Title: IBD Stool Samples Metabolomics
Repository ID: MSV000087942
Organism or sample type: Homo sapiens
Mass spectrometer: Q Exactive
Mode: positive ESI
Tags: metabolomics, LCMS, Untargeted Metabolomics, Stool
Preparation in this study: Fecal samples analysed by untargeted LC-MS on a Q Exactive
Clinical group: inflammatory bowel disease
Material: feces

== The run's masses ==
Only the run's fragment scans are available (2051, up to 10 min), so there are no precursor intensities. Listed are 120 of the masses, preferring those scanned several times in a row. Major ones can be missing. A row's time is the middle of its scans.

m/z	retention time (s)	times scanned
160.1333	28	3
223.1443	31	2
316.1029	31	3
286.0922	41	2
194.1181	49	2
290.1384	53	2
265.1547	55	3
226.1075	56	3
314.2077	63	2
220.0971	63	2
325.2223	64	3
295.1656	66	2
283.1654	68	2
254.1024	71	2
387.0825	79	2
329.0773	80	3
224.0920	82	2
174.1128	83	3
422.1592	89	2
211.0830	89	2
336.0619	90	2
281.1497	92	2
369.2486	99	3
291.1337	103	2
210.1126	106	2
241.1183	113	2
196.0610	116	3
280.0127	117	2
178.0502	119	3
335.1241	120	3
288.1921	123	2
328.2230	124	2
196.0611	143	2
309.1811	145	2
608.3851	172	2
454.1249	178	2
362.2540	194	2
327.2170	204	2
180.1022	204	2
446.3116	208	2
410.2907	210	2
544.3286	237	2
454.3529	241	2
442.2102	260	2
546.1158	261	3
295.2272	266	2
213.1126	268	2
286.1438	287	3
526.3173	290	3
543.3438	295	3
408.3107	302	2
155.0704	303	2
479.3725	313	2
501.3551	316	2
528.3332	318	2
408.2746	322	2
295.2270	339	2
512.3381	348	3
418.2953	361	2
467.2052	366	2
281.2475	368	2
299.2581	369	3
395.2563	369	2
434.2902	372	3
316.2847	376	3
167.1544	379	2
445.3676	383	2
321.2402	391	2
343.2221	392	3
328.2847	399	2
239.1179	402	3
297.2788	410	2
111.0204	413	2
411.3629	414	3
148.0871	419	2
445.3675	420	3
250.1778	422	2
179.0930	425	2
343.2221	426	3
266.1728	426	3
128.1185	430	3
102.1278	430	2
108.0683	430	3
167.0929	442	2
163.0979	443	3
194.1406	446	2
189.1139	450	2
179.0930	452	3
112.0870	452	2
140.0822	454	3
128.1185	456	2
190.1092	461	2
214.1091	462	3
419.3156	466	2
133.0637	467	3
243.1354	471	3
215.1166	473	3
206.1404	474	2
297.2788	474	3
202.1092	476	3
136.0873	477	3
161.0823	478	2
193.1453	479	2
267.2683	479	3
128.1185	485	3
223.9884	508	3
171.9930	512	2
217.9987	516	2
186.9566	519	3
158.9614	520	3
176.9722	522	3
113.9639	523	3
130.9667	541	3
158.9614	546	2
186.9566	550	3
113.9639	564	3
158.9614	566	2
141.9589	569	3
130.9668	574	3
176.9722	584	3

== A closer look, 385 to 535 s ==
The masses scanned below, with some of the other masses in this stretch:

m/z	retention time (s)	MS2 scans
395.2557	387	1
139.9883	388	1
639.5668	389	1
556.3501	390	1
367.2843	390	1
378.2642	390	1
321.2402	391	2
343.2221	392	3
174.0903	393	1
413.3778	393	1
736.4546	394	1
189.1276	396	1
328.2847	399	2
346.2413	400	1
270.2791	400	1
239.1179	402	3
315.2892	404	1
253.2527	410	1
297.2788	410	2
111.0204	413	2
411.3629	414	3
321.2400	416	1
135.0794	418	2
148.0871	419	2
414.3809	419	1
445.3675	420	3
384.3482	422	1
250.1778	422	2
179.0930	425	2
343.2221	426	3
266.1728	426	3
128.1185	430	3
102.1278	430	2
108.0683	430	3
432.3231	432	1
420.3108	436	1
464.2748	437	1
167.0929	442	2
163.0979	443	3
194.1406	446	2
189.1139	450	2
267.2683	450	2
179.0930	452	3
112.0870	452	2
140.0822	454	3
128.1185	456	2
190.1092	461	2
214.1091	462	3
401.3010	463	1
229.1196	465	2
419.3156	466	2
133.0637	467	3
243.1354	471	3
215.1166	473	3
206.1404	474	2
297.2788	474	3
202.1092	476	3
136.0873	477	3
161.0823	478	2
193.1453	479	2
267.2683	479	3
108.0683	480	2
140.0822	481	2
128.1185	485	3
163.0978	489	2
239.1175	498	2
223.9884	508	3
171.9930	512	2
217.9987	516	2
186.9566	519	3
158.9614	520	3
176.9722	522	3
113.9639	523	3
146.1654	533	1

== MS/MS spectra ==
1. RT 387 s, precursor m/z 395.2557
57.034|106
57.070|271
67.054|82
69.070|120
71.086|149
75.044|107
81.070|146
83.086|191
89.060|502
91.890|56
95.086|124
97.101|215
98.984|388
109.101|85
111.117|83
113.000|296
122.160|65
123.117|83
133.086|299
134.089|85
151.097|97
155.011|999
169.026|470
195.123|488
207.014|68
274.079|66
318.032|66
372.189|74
Tentatively the lipid LPA O-16:1 (C19H39O6P, [M+H]+). (p = 0.61).
Peak formulas, by exact mass: m/z 57.034 C3H5O+ | m/z 57.070 C4H9+ | m/z 67.054 C5H7+ | m/z 69.070 C5H9+ | m/z 71.086 C5H11+ | m/z 75.044 C3H7O2+ | m/z 81.070 C6H9+ | m/z 83.086 C6H11+ | m/z 89.060 C4H9O2+ | m/z 95.086 C7H11+ | m/z 97.101 C7H13+ | m/z 98.984 H4O4P+ | m/z 109.101 C8H13+ | m/z 111.117 C8H15+ | m/z 113.000 CH6O4P+ | m/z 123.117 C9H15+ | m/z 133.086 C6H13O3+ | m/z 155.011 C3H8O5P+ | m/z 169.026 C4H10O5P+

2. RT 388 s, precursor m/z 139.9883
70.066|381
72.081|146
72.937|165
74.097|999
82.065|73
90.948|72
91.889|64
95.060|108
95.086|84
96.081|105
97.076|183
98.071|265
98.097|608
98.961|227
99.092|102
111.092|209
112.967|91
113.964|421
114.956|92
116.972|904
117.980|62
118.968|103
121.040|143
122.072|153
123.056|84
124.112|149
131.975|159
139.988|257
Likely inorganic or metal-containing ion. A better scan would help confirm this. (p = 0.78)

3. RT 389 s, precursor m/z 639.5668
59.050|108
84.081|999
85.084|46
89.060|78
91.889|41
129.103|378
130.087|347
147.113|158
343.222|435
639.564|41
The ion is C38H75N2O5+. (p = 0.93).
Peak formulas, by exact mass: m/z 59.050 C3H7O+ | m/z 84.081 C5H10N+ | m/z 129.103 C6H13N2O+ | m/z 130.087 C6H12NO2+ | m/z 147.113 C6H15N2O2+ | m/z 343.222 C17H31N2O5+ | m/z 639.564 C38H75N2O5+ (precursor)

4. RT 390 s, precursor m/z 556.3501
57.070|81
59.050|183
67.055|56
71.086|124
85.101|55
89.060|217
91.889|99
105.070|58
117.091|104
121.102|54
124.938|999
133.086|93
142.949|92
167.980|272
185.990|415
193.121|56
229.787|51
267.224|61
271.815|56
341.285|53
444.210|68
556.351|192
Low-mass fragments fit 133.086 C6H13O3+, 121.102 C9H13+, 117.091 C6H13O2+, 105.070 C8H9+, 89.060 C4H9O2+, 85.101 C6H13+, 71.086 C5H11+, 67.055 C5H7+, 59.050 C3H7O+, 57.070 C4H9+. Possible markers: 89.060 (polyethylene glycol unit). Formula: undetermined. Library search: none.

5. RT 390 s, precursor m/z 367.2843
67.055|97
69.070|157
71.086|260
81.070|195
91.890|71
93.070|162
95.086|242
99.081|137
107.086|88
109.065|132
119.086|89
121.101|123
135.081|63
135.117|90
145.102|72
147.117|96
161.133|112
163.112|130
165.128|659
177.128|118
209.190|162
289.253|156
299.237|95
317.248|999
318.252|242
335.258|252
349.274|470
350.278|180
The ion is C22H39O4+. (p = 0.99).
Peak formulas, by exact mass: m/z 67.055 C5H7+ | m/z 69.070 C5H9+ | m/z 71.086 C5H11+ | m/z 81.070 C6H9+ | m/z 93.070 C7H9+ | m/z 95.086 C7H11+ | m/z 99.081 C6H11O+ | m/z 107.086 C8H11+ | m/z 109.065 C7H9O+ | m/z 119.086 C9H11+ | m/z 121.101 C9H13+ | m/z 135.081 C9H11O+ | m/z 135.117 C10H15+ | m/z 145.102 C11H13+ | m/z 147.117 C11H15+ | m/z 161.133 C12H17+ | m/z 163.112 C11H15O+ | m/z 165.128 C11H17O+ | m/z 177.128 C12H17O+ | m/z 209.190 C14H25O+ | m/z 289.253 C20H33O+ loss of C2H6O3 | m/z 299.237 C21H31O+ | m/z 317.248 C21H33O2+ | m/z 335.258 C21H35O3+ loss of CH4O | m/z 349.274 C22H37O3+ loss of H2O

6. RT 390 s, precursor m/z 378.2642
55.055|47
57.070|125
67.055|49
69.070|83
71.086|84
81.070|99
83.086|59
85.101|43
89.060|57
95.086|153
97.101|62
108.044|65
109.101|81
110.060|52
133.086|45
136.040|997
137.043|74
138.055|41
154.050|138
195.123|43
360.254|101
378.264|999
The ion is C22H36NO4+. (p = 1.00). Class: Benzene and substituted derivatives.
Peak formulas, by exact mass: m/z 55.055 C4H7+ | m/z 57.070 C4H9+ | m/z 67.055 C5H7+ | m/z 69.070 C5H9+ | m/z 71.086 C5H11+ | m/z 81.070 C6H9+ | m/z 83.086 C6H11+ | m/z 85.101 C6H13+ | m/z 95.086 C7H11+ | m/z 97.101 C7H13+ | m/z 108.044 C6H6NO+ | m/z 109.101 C8H13+ | m/z 110.060 C6H8NO+ | m/z 136.040 C7H6NO2+ | m/z 138.055 C7H8NO2+ | m/z 154.050 C7H8NO3+ | m/z 360.254 C22H34NO3+ loss of H2O | m/z 378.264 C22H36NO4+ (precursor)

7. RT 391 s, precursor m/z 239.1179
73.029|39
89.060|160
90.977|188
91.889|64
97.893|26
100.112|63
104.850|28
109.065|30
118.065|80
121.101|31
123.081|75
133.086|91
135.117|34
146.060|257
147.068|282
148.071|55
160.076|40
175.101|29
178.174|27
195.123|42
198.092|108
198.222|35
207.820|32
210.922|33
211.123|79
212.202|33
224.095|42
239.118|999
Ion formula probably C15H15N2O+. The call may need more than this one scan. (p = 0.84).
Peak formulas, by exact mass: m/z 109.065 C7H9O+ | m/z 118.065 C8H8N+ | m/z 123.081 C8H11O+ | m/z 146.060 C9H8NO+ loss of C6H7N | m/z 147.068 C9H9NO+• | m/z 160.076 C10H10NO+ loss of C5H5N | m/z 198.092 C13H12NO+ loss of C2H3N | m/z 211.123 C14H15N2+ loss of CO | m/z 224.095 C14H12N2O+• | m/z 239.118 C15H15N2O+ (precursor)

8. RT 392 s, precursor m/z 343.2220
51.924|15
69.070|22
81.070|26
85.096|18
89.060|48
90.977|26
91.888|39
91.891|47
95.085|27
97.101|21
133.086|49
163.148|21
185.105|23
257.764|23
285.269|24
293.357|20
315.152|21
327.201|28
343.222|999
Ion formula probably C17H31N2O5+. A better scan would help confirm this.

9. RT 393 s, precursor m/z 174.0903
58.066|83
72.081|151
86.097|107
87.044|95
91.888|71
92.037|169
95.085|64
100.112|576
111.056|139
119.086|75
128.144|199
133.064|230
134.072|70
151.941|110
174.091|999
Low-mass fragments fit 134.072 C7H8N3+, 119.086 C9H11+, 100.112 C6H14N+, 95.085 C7H11+, 86.097 C5H12N+, 72.081 C4H10N+, 58.066 C3H8N+. Possible markers: 86.097 (leucine or isoleucine immonium). Formula: undetermined. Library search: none.

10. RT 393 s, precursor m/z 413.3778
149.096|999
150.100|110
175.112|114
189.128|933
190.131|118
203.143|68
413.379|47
The ion is C29H49O+. (p = 1.00). Class: Prenol lipids.
Peak formulas, by exact mass: m/z 149.096 C10H13O+ | m/z 175.112 C12H15O+ | m/z 189.128 C13H17O+ | m/z 203.143 C14H19O+ | m/z 413.379 C29H49O+ (precursor)

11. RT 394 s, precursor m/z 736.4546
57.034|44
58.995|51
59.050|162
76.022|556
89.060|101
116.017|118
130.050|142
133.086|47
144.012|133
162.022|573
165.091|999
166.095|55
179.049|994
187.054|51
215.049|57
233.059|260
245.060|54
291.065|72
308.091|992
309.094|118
C39H66N3O8S+; most likely C39H65N3O8S as [M+H]+. No structure assigned. (p = 0.95).
Peak formulas, by exact mass: m/z 57.034 C3H5O+ | m/z 58.995 C2H3S+ | m/z 59.050 C3H7O+ | m/z 76.022 C2H6NS+ | m/z 116.017 C4H6NOS+ | m/z 130.050 C5H8NO3+ | m/z 144.012 C5H6NO2S+ | m/z 162.022 C5H8NO3S+ | m/z 165.091 C10H13O2+

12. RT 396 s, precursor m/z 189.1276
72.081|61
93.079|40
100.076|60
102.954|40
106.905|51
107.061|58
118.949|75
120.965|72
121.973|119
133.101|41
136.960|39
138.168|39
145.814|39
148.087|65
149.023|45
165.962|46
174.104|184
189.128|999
Ion formula probably C13H17O+. The call may need more than this one scan.

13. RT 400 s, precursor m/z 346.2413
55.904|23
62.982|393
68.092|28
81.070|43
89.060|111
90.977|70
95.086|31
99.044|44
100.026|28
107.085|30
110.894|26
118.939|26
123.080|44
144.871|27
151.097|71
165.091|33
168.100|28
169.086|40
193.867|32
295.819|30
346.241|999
Low-mass fragments fit 123.080 C8H11O+, 107.085 C8H11+, 99.044 C5H7O2+, 95.086 C7H11+, 89.060 C4H9O2+, 81.070 C6H9+. Possible markers: 89.060 (polyethylene glycol unit). Formula: undetermined. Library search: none.

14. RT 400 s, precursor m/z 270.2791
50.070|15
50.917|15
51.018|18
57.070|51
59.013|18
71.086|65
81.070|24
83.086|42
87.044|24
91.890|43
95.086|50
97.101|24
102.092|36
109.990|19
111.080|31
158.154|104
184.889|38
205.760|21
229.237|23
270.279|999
The ion is C17H36NO+. (p = 0.92).
Peak formulas, by exact mass: m/z 57.070 C4H9+ | m/z 71.086 C5H11+ | m/z 81.070 C6H9+ | m/z 83.086 C6H11+ | m/z 95.086 C7H11+ | m/z 97.101 C7H13+ | m/z 102.092 C5H12NO+ | m/z 111.080 C7H11O+ | m/z 158.154 C9H20NO+ | m/z 270.279 C17H36NO+ (precursor)

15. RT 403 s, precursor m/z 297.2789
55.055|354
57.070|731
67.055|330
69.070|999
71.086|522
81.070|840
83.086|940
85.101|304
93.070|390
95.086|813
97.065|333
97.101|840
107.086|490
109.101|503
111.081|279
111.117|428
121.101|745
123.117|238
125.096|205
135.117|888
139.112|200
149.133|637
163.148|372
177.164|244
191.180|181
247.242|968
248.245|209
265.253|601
The ion is C19H37O2+. (p = 1.00). Class: Fatty Acyls.
Peak formulas, by exact mass: m/z 55.055 C4H7+ | m/z 57.070 C4H9+ | m/z 67.055 C5H7+ | m/z 69.070 C5H9+ | m/z 71.086 C5H11+ | m/z 81.070 C6H9+ | m/z 83.086 C6H11+ | m/z 85.101 C6H13+ | m/z 93.070 C7H9+ | m/z 95.086 C7H11+ | m/z 97.065 C6H9O+ | m/z 97.101 C7H13+ | m/z 107.086 C8H11+ | m/z 109.101 C8H13+ | m/z 111.081 C7H11O+ | m/z 111.117 C8H15+ | m/z 121.101 C9H13+ | m/z 123.117 C9H15+ | m/z 125.096 C8H13O+ | m/z 135.117 C10H15+ | m/z 139.112 C9H15O+ | m/z 149.133 C11H17+ | m/z 163.148 C12H19+ | m/z 247.242 C18H31+ | m/z 265.253 C18H33O+ loss of CH4O

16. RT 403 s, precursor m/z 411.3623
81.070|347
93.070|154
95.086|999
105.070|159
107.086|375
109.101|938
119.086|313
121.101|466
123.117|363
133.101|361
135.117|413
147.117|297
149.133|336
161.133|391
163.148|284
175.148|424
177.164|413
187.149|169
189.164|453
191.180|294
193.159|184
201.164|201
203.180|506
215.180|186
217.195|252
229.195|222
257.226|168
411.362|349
Level 3: related to the [M+H-H2O]+ ion of Beta-Boswellic acid, CC1CCC2(C)CCC3(C)C(=CCC4C5(C)CCC(O)C(C)(C(=O)O)C5CCC43C)C2C1C, with -CO (-27.9949 Da). Ion formula C29H47O+. The scaffold is a hypothesis.
Peak formulas, by exact mass: m/z 81.070 C6H9+ | m/z 93.070 C7H9+ | m/z 95.086 C7H11+ | m/z 105.070 C8H9+ | m/z 107.086 C8H11+ | m/z 109.101 C8H13+ | m/z 119.086 C9H11+ | m/z 121.101 C9H13+ | m/z 123.117 C9H15+ | m/z 133.101 C10H13+ | m/z 135.117 C10H15+ | m/z 147.117 C11H15+ | m/z 149.133 C11H17+ | m/z 161.133 C12H17+ | m/z 163.148 C12H19+ | m/z 175.148 C13H19+ | m/z 177.164 C13H21+ | m/z 187.149 C14H19+ | m/z 189.164 C14H21+ | m/z 191.180 C14H23+ | m/z 193.159 C13H21O+ | m/z 201.164 C15H21+ | m/z 203.180 C15H23+ | m/z 215.180 C16H23+ | m/z 217.195 C16H25+ | m/z 411.362 C29H47O+ (precursor)

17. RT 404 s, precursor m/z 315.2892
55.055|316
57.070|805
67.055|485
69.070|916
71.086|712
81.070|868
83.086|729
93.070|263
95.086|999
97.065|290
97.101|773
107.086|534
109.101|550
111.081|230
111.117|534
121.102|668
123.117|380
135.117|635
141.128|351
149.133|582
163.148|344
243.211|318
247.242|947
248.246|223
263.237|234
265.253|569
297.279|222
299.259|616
C19H39O3+; most likely C19H38O3 as [M+H]+. No structure assigned. (p = 0.95). Class: Fatty Acyls.
Possible structures for C19H38O3 [M+H]+ (probability): 0.05 methyl (9R)-9-hydroxyoctadecanoate, CCCCCCCCCC(O)CCCCCCCC(=O)OC | 0.04 methyl 11-hydroxyoctadecanoate, CCCCCCCC(O)CCCCCCCCCC(=O)OC | 0.04 methyl 10-hydroxyoctadecanoate, CCCCCCCCC(O)CCCCCCCCC(=O)OC | 0.04 methyl 8-hydroxyoctadecanoate, CCCCCCCCCCC(O)CCCCCCC(=O)OC | 0.83 not listed
Peak formulas, by exact mass: m/z 55.055 C4H7+ | m/z 57.070 C4H9+ | m/z 67.055 C5H7+ | m/z 69.070 C5H9+ | m/z 71.086 C5H11+ | m/z 81.070 C6H9+ | m/z 83.086 C6H11+ | m/z 93.070 C7H9+ | m/z 95.086 C7H11+ | m/z 97.065 C6H9O+ | m/z 97.101 C7H13+ | m/z 107.086 C8H11+ | m/z 109.101 C8H13+ | m/z 111.081 C7H11O+ | m/z 111.117 C8H15+ | m/z 121.102 C9H13+ | m/z 123.117 C9H15+ | m/z 135.117 C10H15+ | m/z 141.128 C9H17O+ | m/z 149.133 C11H17+ | m/z 163.148 C12H19+ | m/z 247.242 C18H31+ | m/z 263.237 C18H31O+ | m/z 265.253 C18H33O+ | m/z 297.279 C19H37O2+ loss of H2O | m/z 299.259 C18H35O3+ loss of CH4

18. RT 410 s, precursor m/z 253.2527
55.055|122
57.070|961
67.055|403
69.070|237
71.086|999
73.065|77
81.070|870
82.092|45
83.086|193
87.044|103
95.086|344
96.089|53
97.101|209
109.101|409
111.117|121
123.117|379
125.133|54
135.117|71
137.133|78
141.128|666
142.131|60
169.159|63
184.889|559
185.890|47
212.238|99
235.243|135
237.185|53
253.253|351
The ion is C17H33O+. (p = 1.00). Class: Fatty Acyls.
Peak formulas, by exact mass: m/z 55.055 C4H7+ | m/z 57.070 C4H9+ | m/z 67.055 C5H7+ | m/z 69.070 C5H9+ | m/z 71.086 C5H11+ | m/z 73.065 C4H9O+ | m/z 81.070 C6H9+ | m/z 83.086 C6H11+ | m/z 95.086 C7H11+ | m/z 97.101 C7H13+ | m/z 109.101 C8H13+ | m/z 111.117 C8H15+ | m/z 123.117 C9H15+ | m/z 125.133 C9H17+ | m/z 135.117 C10H15+ | m/z 137.133 C10H17+ | m/z 141.128 C9H17O+ | m/z 169.159 C11H21O+ loss of C6H12 | m/z 235.243 C17H31+ loss of H2O | m/z 253.253 C17H33O+ (precursor)

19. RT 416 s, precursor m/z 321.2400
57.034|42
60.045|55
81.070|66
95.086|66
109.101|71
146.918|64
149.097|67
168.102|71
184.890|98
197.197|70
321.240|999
The ion is C18H34NaO3+. This ion alone may not settle the call.

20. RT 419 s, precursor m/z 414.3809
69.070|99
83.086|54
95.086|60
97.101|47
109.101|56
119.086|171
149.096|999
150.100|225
Low-mass fragments fit 149.096 C10H13O+, 119.086 C9H11+, 109.101 C8H13+, 95.086 C7H11+, 83.086 C6H11+, 69.070 C5H9+. Formula: undetermined. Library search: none.

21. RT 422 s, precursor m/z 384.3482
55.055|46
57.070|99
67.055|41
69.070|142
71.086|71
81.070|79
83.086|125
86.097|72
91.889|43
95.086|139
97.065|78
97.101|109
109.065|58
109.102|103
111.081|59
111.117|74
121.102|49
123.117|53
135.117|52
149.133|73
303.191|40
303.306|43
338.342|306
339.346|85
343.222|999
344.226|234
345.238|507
Ion formula probably C23H46NO3+. Some main peaks are unassigned, so the spectrum may be mixed.

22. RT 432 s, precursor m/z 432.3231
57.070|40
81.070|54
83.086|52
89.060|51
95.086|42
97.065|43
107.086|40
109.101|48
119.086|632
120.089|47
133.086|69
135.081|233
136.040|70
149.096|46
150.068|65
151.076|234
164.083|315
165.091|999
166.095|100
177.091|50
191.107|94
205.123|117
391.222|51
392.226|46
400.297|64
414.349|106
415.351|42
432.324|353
Low-mass fragments fit 165.091 C10H13O2+, 151.076 C9H11O2+, 135.081 C9H11O+, 133.086 C6H13O3+, 119.086 C9H11+, 89.060 C4H9O2+, 83.086 C6H11+, 81.070 C6H9+. Tentative formulas, best first: C23H47NO4P+ 0.15; C25H42N3O3+ 0.10. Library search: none.

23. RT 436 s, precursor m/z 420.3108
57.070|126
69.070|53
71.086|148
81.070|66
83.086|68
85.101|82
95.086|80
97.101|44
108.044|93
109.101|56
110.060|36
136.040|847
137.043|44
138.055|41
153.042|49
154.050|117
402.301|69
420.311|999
[M+H]+ of C25H41NO4; probably 2-hydroxy-5-(octadecanoylamino)benzoic acid, CCCCCCCCCCCCCCCCCC(=O)Nc1ccc(O)c(C(=O)O)c1 or a near isomer. (p = 0.73). Class: Benzene and substituted derivatives.
Peak formulas, by exact mass: m/z 57.070 C4H9+ | m/z 69.070 C5H9+ | m/z 71.086 C5H11+ | m/z 81.070 C6H9+ | m/z 83.086 C6H11+ | m/z 85.101 C6H13+ | m/z 95.086 C7H11+ | m/z 97.101 C7H13+ | m/z 108.044 C6H6NO+ | m/z 109.101 C8H13+ | m/z 110.060 C6H8NO+ | m/z 136.040 C7H6NO2+ | m/z 138.055 C7H8NO2+ | m/z 154.050 C7H8NO3+ | m/z 402.301 C25H40NO3+ loss of H2O | m/z 420.311 C25H42NO4+ (precursor)

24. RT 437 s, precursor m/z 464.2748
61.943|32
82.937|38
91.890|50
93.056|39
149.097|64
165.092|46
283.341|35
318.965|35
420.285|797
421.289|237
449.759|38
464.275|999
Comes out with scan 23, and the two masses fit one molecule, C25H41NO4, as [M+H]+ there and [M+2Na-H]+ here. Without that clue: Mass differences fit CO2 to 420.285. Low-mass fragments fit 165.092 C10H13O2+, 149.097 C10H13O+. Formula: undetermined. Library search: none.

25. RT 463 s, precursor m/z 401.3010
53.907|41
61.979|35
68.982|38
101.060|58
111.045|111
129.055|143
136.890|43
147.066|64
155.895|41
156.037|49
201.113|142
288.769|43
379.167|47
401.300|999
Low-mass fragments fit 147.066 C6H11O4+, 129.055 C6H9O3+, 111.045 C6H7O2+, 101.060 C5H9O2+. Formula: undetermined. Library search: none.

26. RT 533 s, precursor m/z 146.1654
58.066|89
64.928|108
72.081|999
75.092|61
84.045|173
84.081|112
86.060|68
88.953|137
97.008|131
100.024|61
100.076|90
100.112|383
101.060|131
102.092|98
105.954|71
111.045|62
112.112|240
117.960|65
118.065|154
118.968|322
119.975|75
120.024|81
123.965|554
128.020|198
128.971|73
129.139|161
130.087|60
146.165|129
[M+H]+ of C7H19N3; probably spermidine, NCCCCNCCCN or a near isomer.

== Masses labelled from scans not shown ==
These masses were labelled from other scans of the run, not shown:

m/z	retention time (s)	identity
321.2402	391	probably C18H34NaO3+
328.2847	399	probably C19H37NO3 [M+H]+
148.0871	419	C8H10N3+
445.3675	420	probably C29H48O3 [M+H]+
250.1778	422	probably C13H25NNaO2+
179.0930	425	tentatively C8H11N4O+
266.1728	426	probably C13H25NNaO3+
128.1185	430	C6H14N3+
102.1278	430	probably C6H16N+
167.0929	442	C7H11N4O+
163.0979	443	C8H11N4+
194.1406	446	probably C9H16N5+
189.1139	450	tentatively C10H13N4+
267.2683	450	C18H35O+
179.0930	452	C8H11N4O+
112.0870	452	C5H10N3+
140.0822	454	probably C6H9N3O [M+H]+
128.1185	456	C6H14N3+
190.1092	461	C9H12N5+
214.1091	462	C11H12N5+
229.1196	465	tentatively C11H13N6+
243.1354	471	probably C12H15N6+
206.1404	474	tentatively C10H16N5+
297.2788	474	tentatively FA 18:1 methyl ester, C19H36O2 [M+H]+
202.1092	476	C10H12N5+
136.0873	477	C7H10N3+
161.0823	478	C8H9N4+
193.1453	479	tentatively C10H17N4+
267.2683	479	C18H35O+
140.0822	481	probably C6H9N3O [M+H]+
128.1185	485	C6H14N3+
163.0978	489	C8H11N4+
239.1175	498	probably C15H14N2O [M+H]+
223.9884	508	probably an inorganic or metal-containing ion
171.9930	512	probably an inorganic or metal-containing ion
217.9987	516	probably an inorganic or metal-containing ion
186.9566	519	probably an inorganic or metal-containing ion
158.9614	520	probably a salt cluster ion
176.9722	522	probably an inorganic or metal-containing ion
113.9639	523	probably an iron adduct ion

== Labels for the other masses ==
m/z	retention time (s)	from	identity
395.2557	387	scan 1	tentatively LPA O-16:1, C19H39O6P [M+H]+
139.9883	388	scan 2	probably an inorganic or metal-containing ion
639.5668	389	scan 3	C38H75N2O5+
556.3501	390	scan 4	unknown
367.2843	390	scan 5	C22H39O4+
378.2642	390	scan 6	C22H36NO4+
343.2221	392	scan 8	tentatively C17H31N2O5+
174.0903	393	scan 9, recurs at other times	unknown (perhaps background, or a peak's tail)
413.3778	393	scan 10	C29H49O+
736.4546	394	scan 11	probably C39H65N3O8S [M+H]+
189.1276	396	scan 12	tentatively C13H17O+
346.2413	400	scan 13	unknown
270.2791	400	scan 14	C17H36NO+
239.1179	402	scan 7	tentatively C15H15N2O+
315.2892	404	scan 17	probably C19H38O3 [M+H]+
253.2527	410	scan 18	C17H33O+
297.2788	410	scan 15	C19H37O2+
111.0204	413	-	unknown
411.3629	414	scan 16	C29H47O+
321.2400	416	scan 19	probably C18H34NaO3+
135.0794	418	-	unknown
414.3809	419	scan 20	unknown
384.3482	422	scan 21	tentatively C23H46NO3+ (the spectrum may be mixed)
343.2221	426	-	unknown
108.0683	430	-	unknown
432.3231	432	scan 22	unknown
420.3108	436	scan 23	likely 2-hydroxy-5-(octadecanoylamino)benzoic acid or an isomer, C25H41NO4 [M+H]+
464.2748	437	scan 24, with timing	probably [M+2Na-H]+ of the molecule that gives 420.3108 (likely 2-hydroxy-5-(octadecanoylamino)benzoic acid or an isomer)
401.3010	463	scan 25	unknown
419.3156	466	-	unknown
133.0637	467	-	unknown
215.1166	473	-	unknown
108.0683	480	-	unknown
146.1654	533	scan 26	likely spermidine or an isomer, C7H19N3 [M+H]+

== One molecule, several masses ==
- At 436 s, 2 masses probably come from one molecule, likely 2-hydroxy-5-(octadecanoylamino)benzoic acid or an isomer (C25H41NO4): 420.3108 [M+H]+ and 464.2748 [M+2Na-H]+.